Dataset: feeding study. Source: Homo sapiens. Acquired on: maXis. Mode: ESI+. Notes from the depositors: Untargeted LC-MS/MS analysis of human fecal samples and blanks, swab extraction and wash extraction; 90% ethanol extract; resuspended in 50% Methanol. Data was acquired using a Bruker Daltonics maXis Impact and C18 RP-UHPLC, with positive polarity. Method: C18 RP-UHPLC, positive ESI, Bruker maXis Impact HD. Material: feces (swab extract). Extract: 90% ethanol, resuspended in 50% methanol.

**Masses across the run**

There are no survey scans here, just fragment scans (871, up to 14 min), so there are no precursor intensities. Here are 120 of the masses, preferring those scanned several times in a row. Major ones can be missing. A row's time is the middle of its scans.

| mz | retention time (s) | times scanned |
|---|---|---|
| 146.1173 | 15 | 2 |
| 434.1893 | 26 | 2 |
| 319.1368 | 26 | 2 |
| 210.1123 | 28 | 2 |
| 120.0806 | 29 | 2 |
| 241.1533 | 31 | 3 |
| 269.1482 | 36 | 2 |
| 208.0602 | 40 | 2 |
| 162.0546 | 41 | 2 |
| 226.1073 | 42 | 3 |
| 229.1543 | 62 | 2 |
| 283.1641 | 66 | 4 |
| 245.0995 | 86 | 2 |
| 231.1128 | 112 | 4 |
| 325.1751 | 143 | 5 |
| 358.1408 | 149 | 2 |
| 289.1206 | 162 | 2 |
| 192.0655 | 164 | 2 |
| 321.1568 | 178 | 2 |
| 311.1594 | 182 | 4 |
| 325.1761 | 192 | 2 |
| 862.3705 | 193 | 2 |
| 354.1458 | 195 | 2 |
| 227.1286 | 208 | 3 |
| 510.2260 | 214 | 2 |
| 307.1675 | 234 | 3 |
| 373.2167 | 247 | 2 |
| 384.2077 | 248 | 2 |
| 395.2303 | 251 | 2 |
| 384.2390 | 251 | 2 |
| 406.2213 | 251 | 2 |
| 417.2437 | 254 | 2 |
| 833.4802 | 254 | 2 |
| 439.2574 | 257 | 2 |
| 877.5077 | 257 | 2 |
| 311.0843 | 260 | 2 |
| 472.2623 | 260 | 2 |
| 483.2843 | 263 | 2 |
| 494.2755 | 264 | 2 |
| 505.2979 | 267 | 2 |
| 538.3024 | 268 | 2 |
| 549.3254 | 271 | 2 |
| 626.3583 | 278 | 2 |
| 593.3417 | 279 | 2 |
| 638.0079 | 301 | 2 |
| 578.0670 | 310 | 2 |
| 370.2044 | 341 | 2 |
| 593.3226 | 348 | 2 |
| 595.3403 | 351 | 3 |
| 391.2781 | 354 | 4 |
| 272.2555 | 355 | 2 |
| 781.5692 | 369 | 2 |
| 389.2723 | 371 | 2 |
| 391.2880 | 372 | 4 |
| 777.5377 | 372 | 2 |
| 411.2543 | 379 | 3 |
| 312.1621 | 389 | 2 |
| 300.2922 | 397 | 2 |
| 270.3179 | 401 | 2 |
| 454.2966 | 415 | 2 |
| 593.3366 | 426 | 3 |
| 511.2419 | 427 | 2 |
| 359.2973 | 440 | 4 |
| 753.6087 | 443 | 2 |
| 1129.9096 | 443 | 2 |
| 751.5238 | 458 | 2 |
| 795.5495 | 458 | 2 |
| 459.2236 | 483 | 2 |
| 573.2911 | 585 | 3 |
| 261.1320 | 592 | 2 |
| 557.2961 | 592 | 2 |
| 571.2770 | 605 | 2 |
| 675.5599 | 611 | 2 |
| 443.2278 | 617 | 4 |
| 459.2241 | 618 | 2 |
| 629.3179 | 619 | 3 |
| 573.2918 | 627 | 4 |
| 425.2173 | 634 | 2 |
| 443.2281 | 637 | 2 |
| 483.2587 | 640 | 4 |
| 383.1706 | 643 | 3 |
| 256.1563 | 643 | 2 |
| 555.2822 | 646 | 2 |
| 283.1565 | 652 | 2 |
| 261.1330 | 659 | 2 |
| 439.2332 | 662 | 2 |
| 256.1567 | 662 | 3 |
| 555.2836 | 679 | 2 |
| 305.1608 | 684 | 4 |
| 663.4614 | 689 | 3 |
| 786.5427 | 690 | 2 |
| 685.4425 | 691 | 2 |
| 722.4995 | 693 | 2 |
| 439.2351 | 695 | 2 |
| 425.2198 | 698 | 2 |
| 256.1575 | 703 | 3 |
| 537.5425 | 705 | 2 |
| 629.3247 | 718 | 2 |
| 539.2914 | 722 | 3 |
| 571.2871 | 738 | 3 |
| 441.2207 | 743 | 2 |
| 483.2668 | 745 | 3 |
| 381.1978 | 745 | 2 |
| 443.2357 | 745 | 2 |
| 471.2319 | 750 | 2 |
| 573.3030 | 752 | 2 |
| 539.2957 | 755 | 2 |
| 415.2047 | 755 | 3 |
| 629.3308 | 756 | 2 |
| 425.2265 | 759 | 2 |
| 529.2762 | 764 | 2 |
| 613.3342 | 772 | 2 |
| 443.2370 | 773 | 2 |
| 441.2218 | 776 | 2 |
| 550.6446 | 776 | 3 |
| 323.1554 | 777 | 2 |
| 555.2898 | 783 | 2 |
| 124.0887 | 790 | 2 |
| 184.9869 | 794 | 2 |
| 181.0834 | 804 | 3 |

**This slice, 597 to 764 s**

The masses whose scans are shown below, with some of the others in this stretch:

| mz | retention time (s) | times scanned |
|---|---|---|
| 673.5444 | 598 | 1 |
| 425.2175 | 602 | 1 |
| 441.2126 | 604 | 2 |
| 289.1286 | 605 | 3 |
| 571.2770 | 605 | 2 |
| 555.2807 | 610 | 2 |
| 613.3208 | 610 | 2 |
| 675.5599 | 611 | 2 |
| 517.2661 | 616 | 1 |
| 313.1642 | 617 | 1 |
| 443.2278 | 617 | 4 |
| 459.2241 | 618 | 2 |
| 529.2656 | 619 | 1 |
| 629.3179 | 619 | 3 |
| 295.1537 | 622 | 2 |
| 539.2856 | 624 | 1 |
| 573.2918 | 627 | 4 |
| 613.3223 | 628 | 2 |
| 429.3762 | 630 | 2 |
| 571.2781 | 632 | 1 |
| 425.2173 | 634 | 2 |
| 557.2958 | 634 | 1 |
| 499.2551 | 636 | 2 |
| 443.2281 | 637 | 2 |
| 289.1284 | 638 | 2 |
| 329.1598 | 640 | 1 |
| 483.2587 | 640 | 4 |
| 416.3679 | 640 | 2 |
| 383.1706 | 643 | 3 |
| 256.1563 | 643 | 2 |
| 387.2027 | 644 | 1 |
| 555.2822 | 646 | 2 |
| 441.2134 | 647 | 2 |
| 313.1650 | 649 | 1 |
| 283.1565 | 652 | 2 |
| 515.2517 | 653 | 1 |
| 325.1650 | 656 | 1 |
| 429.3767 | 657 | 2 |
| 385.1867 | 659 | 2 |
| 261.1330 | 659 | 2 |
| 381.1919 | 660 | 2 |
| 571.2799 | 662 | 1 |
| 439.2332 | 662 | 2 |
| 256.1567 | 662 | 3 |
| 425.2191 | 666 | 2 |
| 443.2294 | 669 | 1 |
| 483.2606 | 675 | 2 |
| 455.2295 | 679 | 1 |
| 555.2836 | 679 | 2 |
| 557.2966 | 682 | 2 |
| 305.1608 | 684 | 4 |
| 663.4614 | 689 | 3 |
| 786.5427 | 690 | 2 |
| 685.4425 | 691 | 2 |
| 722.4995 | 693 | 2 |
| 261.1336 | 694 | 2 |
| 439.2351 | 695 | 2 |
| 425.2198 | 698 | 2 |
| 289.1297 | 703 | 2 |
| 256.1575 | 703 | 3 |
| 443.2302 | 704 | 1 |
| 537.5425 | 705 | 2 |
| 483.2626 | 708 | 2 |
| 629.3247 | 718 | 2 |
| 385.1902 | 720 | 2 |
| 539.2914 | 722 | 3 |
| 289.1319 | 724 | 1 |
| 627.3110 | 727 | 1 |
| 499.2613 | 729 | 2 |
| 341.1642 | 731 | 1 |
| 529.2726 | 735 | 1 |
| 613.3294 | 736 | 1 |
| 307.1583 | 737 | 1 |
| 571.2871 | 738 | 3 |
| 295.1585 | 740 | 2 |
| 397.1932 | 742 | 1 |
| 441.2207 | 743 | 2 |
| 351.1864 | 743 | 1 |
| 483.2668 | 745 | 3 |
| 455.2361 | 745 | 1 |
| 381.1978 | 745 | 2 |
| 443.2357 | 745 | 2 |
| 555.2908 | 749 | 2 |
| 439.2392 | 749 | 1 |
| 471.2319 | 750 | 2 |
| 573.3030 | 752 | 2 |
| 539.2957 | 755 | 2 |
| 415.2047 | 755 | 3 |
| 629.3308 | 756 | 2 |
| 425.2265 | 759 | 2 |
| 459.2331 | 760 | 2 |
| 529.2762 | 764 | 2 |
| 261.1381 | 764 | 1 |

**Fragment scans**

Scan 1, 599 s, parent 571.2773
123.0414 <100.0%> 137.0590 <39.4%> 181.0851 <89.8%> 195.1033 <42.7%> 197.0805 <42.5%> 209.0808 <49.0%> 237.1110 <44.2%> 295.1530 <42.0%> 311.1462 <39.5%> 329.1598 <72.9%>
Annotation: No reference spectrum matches. Ranked ion formulas (unconfirmed): C26H44NaO12+ 0.11.

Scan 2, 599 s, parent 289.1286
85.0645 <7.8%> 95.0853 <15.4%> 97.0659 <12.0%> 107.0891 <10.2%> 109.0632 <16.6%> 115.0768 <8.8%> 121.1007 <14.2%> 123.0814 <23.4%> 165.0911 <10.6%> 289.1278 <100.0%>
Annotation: [M+Na]+ of C12H18N4O3; best candidate, uncertain: 8-Methoxymethyl-3-isobutyl-1-methylxanthine, COCc1nc2c(=O)n(C)c(=O)n(CC(C)C)c2[nH]1. Estimated probability 0.53.
Peak formulas, by exact mass: 289.1278 = C12H18N4NaO3+ precursor; 123.0814 = C8H11O+; 115.0768 = C6H11O2+; 109.0632 = C5H10NaO+; 97.0659 = C6H9O+; 95.0853 = C7H11+; 85.0645 = C5H9O+

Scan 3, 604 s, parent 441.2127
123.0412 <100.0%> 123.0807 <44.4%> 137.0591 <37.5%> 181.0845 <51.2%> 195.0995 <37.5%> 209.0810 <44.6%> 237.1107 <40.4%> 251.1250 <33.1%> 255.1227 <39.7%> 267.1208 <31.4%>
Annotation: Ion C20H34NaO9+, likely [M+Na]+ of C20H34O9; structure open. A better scan would help confirm this. Estimated probability 0.81.
Peak formulas, by exact mass: 267.1208 = C12H20NaO5+; 251.1250 = C12H20NaO4+; 237.1107 = C11H18NaO4+; 195.0995 = C9H16NaO3+; 181.0845 = C8H14NaO3+; 123.0807 = C8H11O+; 123.0412 = C5H8NaO2+

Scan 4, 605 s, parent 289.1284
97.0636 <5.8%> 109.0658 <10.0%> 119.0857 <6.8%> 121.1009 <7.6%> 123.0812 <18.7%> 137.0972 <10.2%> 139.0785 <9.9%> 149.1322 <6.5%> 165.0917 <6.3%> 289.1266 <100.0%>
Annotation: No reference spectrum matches. Ranked ion formulas (unconfirmed): C11H22NaO7+ 0.10.

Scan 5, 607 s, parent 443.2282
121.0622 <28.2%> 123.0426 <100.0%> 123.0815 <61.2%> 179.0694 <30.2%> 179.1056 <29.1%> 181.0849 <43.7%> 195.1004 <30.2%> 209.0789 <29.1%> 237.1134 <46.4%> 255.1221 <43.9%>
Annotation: Ion C20H36NaO9+, likely [M+Na]+ of C20H36O9; structure open. Estimated probability 0.71.
Peak formulas, by exact mass: 209.0789 = C9H14NaO4+; 195.1004 = C9H16NaO3+; 181.0849 = C8H14NaO3+; 179.1056 = C9H16NaO2+; 179.0694 = C8H12NaO3+; 123.0815 = C8H11O+; 123.0426 = C5H8NaO2+; 121.0622 = C6H10NaO+

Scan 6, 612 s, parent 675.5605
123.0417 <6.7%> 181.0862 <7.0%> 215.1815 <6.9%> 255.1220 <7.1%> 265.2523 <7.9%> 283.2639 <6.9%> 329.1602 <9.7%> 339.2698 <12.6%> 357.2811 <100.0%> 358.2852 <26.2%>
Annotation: Ion C42H75O6+, likely [M+H]+ of C42H74O6; structure open. Estimated probability 0.86.
Candidates for C42H74O6 [M+H]+, with the chance of each: CCCCCCC(O)CCCCCCCCCCC(=O)OC1CCC2(C)C(CCC3C2CC(O)C2(C)C(C(C)CCC(=O)O)CCC32)C1 (in silico): 8%; CCCCCCC(O)CCCCCCCCCCC(=O)OC1CCC2(C)C(C1)CC(O)C1C2CCC2(C)C(C(C)CCC(=O)O)CCC12 (in silico): 6%; other: 86%
Peak formulas, by exact mass: 357.2811 = C24H37O2+; 339.2698 = C24H35O+; 283.2639 = C18H35O2+; 265.2523 = C18H33O+; 255.1220 = C13H19O5+; 215.1815 = C16H23+; 181.0862 = C10H13O3+

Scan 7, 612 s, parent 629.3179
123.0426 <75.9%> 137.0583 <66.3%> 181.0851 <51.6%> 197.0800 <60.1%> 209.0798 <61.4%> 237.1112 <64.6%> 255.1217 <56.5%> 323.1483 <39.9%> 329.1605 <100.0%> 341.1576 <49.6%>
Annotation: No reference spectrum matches. Ranked ion formulas (unconfirmed): C29H50NaO13+ 0.09.

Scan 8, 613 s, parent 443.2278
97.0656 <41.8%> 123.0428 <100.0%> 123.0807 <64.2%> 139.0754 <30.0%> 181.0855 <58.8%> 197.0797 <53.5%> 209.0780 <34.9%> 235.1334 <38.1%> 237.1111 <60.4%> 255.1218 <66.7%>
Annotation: Best ion formula, uncertain: C20H36NaO9+. A better scan would help confirm this. Estimated probability 0.72.
Peak formulas, by exact mass: 255.1218 = C11H20NaO5+; 237.1111 = C11H18NaO4+; 209.0780 = C9H14NaO4+; 197.0797 = C8H14NaO4+; 139.0754 = C8H11O2+; 123.0807 = C8H11O+; 123.0428 = C5H8NaO2+; 97.0656 = C6H9O+

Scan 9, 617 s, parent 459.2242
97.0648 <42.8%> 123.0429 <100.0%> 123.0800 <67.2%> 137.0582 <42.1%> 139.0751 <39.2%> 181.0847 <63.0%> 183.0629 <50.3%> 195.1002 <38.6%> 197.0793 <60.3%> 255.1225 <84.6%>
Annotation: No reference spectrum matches. No confident formula.

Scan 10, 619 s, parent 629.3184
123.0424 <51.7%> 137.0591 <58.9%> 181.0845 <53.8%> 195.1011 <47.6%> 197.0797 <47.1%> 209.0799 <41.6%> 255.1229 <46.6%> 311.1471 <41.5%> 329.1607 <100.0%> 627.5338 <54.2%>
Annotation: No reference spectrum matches. No confident formula.

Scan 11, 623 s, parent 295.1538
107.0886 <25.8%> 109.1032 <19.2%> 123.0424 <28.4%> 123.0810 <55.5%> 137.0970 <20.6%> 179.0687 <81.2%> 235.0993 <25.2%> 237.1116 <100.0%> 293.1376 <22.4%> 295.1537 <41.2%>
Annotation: Best ion formula, uncertain: C14H24NaO5+. A better scan would help confirm this. Estimated probability 0.72.
Peak formulas, by exact mass: 295.1537 = C14H24NaO5+ precursor; 179.0687 = C8H12NaO3+; 137.0970 = C9H13O+; 123.0810 = C8H11O+; 123.0424 = C5H8NaO2+; 109.1032 = C8H13+

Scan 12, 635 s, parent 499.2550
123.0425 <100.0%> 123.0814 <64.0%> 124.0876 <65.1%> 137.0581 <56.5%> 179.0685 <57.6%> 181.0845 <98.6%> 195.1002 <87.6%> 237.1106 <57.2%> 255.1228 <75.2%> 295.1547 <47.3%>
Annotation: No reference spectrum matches. Ranked ion formulas (unconfirmed): C23H40NaO10+ 0.13.

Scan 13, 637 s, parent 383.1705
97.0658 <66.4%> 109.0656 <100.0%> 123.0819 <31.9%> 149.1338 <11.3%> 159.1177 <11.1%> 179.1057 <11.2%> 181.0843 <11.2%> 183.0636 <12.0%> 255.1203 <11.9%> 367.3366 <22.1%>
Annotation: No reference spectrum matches. Ranked ion formulas (unconfirmed): C17H28NaO8+ 0.12. By mass alone: 149.1338 C11H17+.

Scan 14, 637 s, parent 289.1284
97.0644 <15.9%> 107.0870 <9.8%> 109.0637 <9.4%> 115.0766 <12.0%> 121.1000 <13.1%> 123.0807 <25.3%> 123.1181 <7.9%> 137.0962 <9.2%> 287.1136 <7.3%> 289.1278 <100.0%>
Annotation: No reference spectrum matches. No confident formula. Neutral losses: C6H12O6 to 109.0637. By mass alone: 123.1181 C9H15+, 107.0870 C8H11+.

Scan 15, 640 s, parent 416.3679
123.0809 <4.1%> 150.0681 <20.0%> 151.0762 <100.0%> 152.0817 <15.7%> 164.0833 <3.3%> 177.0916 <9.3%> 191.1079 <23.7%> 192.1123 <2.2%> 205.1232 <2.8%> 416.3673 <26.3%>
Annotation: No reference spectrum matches. Ranked ion formulas (unconfirmed): C24H51NO2P+ 0.32; C26H46N3O+ 0.17.

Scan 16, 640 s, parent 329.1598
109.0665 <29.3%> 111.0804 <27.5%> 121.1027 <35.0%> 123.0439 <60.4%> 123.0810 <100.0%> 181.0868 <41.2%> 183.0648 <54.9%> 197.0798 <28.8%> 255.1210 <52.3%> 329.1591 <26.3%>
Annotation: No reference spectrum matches. Ranked ion formulas (unconfirmed): C14H26NaO7+ 0.13. By mass alone: 121.1027 C9H13+, 109.0665 C7H9O+.

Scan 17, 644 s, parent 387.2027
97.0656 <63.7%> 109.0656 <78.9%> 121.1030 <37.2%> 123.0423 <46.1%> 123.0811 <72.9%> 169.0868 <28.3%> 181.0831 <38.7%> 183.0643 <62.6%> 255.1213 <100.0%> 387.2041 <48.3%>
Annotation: Best ion formula, uncertain: C17H32NaO8+. This ion alone may not settle the call. Estimated probability 0.72.
Peak formulas, by exact mass: 387.2041 = C17H32NaO8+ precursor; 255.1213 = C11H20NaO5+; 183.0643 = C7H12NaO4+; 181.0831 = C8H14NaO3+; 169.0868 = C9H13O3+; 123.0811 = C8H11O+; 123.0423 = C5H8NaO2+; 121.1030 = C9H13+; 109.0656 = C7H9O+; 97.0656 = C6H9O+

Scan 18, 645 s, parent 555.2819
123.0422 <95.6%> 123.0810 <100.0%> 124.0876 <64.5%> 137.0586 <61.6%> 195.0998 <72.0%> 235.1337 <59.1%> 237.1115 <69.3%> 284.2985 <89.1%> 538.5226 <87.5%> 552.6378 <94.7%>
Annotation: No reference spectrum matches. No confident formula.

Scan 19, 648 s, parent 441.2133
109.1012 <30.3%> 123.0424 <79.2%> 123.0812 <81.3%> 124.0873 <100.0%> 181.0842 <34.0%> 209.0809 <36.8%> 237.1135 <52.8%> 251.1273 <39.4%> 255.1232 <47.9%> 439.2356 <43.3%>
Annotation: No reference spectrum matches. Ranked ion formulas (unconfirmed): C20H34NaO9+ 0.13.

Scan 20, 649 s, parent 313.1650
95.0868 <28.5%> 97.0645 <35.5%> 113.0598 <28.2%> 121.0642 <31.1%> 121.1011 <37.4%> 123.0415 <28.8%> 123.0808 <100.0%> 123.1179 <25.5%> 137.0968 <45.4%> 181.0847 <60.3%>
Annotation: Best ion formula, uncertain: C14H26NaO6+. This ion alone may not settle the call. Estimated probability 0.67.
Peak formulas, by exact mass: 181.0847 = C8H14NaO3+; 137.0968 = C9H13O+; 123.1179 = C9H15+; 123.0808 = C8H11O+; 123.0415 = C5H8NaO2+; 121.1011 = C9H13+; 113.0598 = C6H9O2+; 97.0645 = C6H9O+; 95.0868 = C7H11+

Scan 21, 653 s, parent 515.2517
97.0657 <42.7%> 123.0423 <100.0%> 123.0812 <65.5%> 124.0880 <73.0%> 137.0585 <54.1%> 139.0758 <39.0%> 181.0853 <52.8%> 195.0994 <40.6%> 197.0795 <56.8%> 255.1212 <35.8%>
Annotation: Best ion formula, uncertain: C21H35N6O9+. The call may need more than this one scan. Estimated probability 0.58.
Peak formulas, by exact mass: 181.0853 = C6H9N6O+; 139.0758 = C8H11O2+; 124.0880 = C6H10N3+; 123.0812 = C8H11O+; 97.0657 = C6H9O+

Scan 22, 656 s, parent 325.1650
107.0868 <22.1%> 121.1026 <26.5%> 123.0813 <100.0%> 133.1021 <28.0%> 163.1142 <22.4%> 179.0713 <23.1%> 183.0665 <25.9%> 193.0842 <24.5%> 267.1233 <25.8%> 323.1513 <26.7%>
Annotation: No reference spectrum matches. No confident formula. By mass alone: 133.1021 C10H13+, 121.1026 C9H13+, 107.0868 C8H11+.

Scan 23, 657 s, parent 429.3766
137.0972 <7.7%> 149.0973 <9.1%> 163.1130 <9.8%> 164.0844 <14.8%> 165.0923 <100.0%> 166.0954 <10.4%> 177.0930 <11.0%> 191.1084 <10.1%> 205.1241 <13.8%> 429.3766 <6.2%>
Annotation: Ion C29H49O2+, likely [M+H]+ of C29H48O2; structure open. Estimated probability 0.73.
Peak formulas, by exact mass: 429.3766 = C29H49O2+ precursor; 205.1241 = C13H17O2+; 191.1084 = C12H15O2+; 177.0930 = C11H13O2+; 165.0923 = C10H13O2+; 163.1130 = C11H15O+; 149.0973 = C10H13O+; 137.0972 = C9H13O+

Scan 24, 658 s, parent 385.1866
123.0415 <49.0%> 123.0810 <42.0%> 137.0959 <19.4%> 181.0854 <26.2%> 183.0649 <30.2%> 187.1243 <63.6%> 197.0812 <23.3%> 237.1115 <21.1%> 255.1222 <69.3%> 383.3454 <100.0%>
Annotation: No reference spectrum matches. No confident formula.

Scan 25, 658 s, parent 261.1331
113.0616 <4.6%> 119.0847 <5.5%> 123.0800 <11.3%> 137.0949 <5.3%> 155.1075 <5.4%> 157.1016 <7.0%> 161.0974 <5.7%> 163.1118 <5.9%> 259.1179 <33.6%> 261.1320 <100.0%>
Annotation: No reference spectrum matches. Ranked ion formulas (unconfirmed): C10H22NaO6+ 0.09. By mass alone: 113.0616 C6H9O2+.

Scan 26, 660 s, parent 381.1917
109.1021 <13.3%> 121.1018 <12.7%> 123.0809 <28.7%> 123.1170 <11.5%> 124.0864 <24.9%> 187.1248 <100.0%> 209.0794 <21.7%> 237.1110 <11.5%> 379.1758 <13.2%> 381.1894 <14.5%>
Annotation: Best ion formula, uncertain: C18H30NaO7+. The call may need more than this one scan. Estimated probability 0.57.
Peak formulas, by exact mass: 381.1894 = C18H30NaO7+ precursor; 237.1110 = C11H18NaO4+; 209.0794 = C9H14NaO4+; 123.1170 = C9H15+; 123.0809 = C8H11O+; 121.1018 = C9H13+; 109.1021 = C8H13+

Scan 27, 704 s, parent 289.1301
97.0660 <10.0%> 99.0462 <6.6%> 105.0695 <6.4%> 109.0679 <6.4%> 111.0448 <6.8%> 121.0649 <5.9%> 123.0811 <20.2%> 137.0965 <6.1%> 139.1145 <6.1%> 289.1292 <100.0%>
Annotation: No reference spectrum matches. Ranked ion formulas (unconfirmed): C13H21O7+ 0.65. The first would be C13H20O7 as [M+H]+. Under C13H21O7+: peaks explained: 137.0965 C9H13O+, 123.0811 C8H11O+, 121.0649 C8H9O+, 111.0448 C6H7O2+, 105.0695 C8H9+, 97.0660 C6H9O+.

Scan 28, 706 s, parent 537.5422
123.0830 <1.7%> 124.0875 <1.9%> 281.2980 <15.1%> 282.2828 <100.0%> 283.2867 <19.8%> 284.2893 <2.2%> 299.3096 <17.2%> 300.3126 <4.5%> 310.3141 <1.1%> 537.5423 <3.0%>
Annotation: Tentatively N-[2-(hexadecanoylamino)ethyl]hexadecanamide, CCCCCCCCCCCCCCCC(=O)NCCNC(=O)CCCCCCCCCCCCCCC or a related isomer (C34H68N2O2, [M+H]+). Estimated probability 0.68.
Peak formulas, by exact mass: 537.5423 = C34H69N2O2+ precursor; 299.3096 = C18H39N2O+; 282.2828 = C18H36NO+; 281.2980 = C18H37N2+

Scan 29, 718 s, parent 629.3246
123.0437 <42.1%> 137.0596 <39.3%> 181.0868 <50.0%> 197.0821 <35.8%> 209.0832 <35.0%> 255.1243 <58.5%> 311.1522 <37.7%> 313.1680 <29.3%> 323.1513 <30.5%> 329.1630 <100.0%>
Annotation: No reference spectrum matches. No confident formula.

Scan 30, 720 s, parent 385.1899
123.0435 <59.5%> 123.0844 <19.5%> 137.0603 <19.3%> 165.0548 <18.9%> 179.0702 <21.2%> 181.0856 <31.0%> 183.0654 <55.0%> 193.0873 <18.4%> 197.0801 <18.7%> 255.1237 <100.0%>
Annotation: Likely calcium adduct ion: CaC17H33N2O3S+. Estimated probability 0.59.

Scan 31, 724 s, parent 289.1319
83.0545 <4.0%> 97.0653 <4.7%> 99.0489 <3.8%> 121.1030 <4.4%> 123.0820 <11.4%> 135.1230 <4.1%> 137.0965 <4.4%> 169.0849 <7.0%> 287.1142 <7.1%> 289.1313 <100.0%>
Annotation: [M+Na]+ of C12H18N4O3; best candidate, uncertain: 8-Methoxymethyl-3-isobutyl-1-methylxanthine, COCc1nc2c(=O)n(C)c(=O)n(CC(C)C)c2[nH]1. A better scan would help confirm this. Estimated probability 0.51.
Candidates for C12H18N4O3 [M+Na]+, with the chance of each: 8-Methoxymethyl-3-isobutyl-1-methylxanthine, COCc1nc2c(=O)n(C)c(=O)n(CC(C)C)c2[nH]1: 51%; other: 49%
Peak formulas, by exact mass: 289.1313 = C12H18N4NaO3+ precursor; 169.0849 = C7H14NaO3+; 137.0965 = C9H13O+; 123.0820 = C8H11O+; 121.1030 = C9H13+; 97.0653 = C6H9O+

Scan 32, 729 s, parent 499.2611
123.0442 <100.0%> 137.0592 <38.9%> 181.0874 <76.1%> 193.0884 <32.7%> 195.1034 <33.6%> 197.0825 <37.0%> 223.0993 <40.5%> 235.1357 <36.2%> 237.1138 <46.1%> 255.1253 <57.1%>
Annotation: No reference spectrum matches. No confident formula.

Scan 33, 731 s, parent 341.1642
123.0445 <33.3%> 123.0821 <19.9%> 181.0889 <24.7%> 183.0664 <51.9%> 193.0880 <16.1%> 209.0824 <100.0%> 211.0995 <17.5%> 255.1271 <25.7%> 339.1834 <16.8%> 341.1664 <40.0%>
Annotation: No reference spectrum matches. Ranked ion formulas (unconfirmed): C18H21N4O3+ 0.28.

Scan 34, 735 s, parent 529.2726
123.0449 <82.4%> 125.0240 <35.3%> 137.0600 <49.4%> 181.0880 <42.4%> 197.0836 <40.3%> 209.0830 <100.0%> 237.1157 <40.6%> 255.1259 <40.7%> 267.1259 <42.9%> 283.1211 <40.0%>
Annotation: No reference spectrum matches. Ranked ion formulas (unconfirmed): C23H45O11S+ 0.09.

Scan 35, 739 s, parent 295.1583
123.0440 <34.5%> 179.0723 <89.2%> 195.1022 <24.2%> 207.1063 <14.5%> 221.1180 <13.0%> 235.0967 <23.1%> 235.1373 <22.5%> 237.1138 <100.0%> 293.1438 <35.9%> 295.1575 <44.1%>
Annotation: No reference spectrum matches. No confident formula. Neutral losses: C2H4O2 to 235.1373.

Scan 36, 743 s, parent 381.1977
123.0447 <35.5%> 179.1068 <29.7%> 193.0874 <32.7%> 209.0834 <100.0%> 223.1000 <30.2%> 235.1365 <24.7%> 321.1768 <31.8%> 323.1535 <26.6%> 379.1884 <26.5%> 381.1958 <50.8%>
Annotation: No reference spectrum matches. No confident formula. Neutral losses: C2H4O2 to 321.1768, C6H10O4 to 235.1365.

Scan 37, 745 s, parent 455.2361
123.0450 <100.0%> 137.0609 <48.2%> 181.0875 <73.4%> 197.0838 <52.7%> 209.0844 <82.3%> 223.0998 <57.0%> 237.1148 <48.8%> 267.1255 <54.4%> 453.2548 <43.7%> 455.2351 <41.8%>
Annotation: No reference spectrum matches. Ranked ion formulas (unconfirmed): C29H31N2O3+ 0.12.

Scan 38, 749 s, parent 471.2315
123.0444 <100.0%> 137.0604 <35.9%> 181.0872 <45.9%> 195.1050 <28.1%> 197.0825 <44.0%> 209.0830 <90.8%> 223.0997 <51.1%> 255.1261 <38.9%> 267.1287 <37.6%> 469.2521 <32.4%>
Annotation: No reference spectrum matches. No confident formula.

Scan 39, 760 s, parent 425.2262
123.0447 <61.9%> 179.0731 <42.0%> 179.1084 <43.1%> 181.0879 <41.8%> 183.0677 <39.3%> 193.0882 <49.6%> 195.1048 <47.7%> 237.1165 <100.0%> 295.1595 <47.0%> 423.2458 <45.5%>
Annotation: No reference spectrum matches. No confident formula.

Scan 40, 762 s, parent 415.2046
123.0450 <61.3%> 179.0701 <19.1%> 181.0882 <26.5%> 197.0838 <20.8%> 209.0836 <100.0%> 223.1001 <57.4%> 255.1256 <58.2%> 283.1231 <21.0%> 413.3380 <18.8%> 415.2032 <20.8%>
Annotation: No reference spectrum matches. No confident formula.

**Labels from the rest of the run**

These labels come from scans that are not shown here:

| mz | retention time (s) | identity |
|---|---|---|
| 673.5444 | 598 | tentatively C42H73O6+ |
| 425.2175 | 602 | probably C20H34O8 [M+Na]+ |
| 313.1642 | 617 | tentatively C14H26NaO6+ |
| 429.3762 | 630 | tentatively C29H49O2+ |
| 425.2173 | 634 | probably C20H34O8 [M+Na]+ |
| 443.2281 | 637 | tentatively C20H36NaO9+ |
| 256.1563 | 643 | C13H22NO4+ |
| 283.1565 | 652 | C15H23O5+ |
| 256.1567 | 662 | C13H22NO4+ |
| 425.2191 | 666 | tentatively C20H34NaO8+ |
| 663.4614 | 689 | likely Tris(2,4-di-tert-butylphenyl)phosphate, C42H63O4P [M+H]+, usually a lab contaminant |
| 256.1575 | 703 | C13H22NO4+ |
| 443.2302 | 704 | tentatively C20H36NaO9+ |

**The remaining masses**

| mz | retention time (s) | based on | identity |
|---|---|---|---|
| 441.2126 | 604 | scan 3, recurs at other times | probably C20H34O9 [M+Na]+ (perhaps background, or a peak's tail) |
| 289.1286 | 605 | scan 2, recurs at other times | tentatively 8-Methoxymethyl-3-isobutyl-1-methylxanthine, C12H18N4O3 [M+Na]+ (perhaps background, or a peak's tail) |
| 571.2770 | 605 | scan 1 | unknown |
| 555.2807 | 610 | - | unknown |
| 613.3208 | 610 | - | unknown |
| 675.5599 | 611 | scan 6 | probably C42H74O6 [M+H]+ |
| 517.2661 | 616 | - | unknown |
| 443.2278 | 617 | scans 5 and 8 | probably C20H36O9 [M+Na]+ |
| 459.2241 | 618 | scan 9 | unknown |
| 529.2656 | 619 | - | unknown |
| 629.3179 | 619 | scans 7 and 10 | unknown |
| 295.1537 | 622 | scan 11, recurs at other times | tentatively C14H24NaO5+ (perhaps background, or a peak's tail) |
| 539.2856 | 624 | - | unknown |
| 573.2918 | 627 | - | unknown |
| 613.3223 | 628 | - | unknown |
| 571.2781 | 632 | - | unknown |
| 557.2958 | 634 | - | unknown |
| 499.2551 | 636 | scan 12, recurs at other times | unknown (perhaps background, or a peak's tail) |
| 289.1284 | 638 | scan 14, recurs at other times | unknown (perhaps background, or a peak's tail) |
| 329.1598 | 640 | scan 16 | unknown |
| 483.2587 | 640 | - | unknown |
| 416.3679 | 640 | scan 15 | unknown |
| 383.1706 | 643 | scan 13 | unknown |
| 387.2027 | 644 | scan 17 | tentatively C17H32NaO8+ |
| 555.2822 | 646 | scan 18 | unknown |
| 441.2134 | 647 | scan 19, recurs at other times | unknown (perhaps background, or a peak's tail) |
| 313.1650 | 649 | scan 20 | tentatively C14H26NaO6+ |
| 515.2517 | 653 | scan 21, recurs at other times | tentatively C21H35N6O9+ (perhaps background, or a peak's tail) |
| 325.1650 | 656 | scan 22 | unknown |
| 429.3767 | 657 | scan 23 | probably C29H48O2 [M+H]+ |
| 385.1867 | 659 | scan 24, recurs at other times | unknown (perhaps background, or a peak's tail) |
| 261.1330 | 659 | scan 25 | unknown |
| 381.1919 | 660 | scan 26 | tentatively C18H30NaO7+ |
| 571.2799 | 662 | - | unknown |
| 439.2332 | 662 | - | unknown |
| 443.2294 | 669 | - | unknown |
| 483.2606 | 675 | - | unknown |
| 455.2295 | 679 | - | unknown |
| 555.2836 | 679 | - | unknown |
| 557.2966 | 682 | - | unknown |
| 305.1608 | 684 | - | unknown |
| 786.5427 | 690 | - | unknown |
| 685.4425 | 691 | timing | probably [M+Na]+ of the molecule that gives 663.4614 (likely Tris(2,4-di-tert-butylphenyl)phosphate), usually a lab contaminant |
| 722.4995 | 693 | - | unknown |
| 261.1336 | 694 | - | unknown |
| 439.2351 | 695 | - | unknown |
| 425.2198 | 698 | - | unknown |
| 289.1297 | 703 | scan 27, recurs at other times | unknown (perhaps background, or a peak's tail) |
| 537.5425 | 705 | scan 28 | tentatively N-[2-(hexadecanoylamino)ethyl]hexadecanamide or an isomer, C34H68N2O2 [M+H]+, usually a lab contaminant |
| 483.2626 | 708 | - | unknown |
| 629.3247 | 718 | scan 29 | unknown |
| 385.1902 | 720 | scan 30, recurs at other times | probably a calcium adduct ion (perhaps background, or a peak's tail) |
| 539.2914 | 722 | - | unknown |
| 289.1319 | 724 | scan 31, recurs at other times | tentatively 8-Methoxymethyl-3-isobutyl-1-methylxanthine, C12H18N4O3 [M+Na]+ (perhaps background, or a peak's tail) |
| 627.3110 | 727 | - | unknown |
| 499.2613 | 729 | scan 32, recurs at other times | unknown (perhaps background, or a peak's tail) |
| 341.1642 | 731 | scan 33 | unknown |
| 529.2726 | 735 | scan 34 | unknown |
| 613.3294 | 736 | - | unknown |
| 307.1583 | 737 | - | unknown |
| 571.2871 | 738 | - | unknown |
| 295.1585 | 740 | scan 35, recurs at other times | unknown (perhaps background, or a peak's tail) |
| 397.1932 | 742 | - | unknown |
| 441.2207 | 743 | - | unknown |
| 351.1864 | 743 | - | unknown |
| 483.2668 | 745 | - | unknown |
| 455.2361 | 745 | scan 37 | unknown |
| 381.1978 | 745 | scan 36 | unknown |
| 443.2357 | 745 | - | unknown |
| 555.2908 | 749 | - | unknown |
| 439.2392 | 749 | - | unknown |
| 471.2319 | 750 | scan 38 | unknown |
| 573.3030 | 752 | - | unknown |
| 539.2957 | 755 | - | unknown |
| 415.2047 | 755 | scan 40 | unknown |
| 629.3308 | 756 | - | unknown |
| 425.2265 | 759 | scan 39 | unknown |
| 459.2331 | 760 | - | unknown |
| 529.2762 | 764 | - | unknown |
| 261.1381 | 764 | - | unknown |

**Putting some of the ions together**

- At 689 s, 2 masses probably come from one molecule, likely Tris(2,4-di-tert-butylphenyl)phosphate (C42H63O4P), usually a lab contaminant: 663.4614 [M+H]+ and 685.4425 [M+Na]+.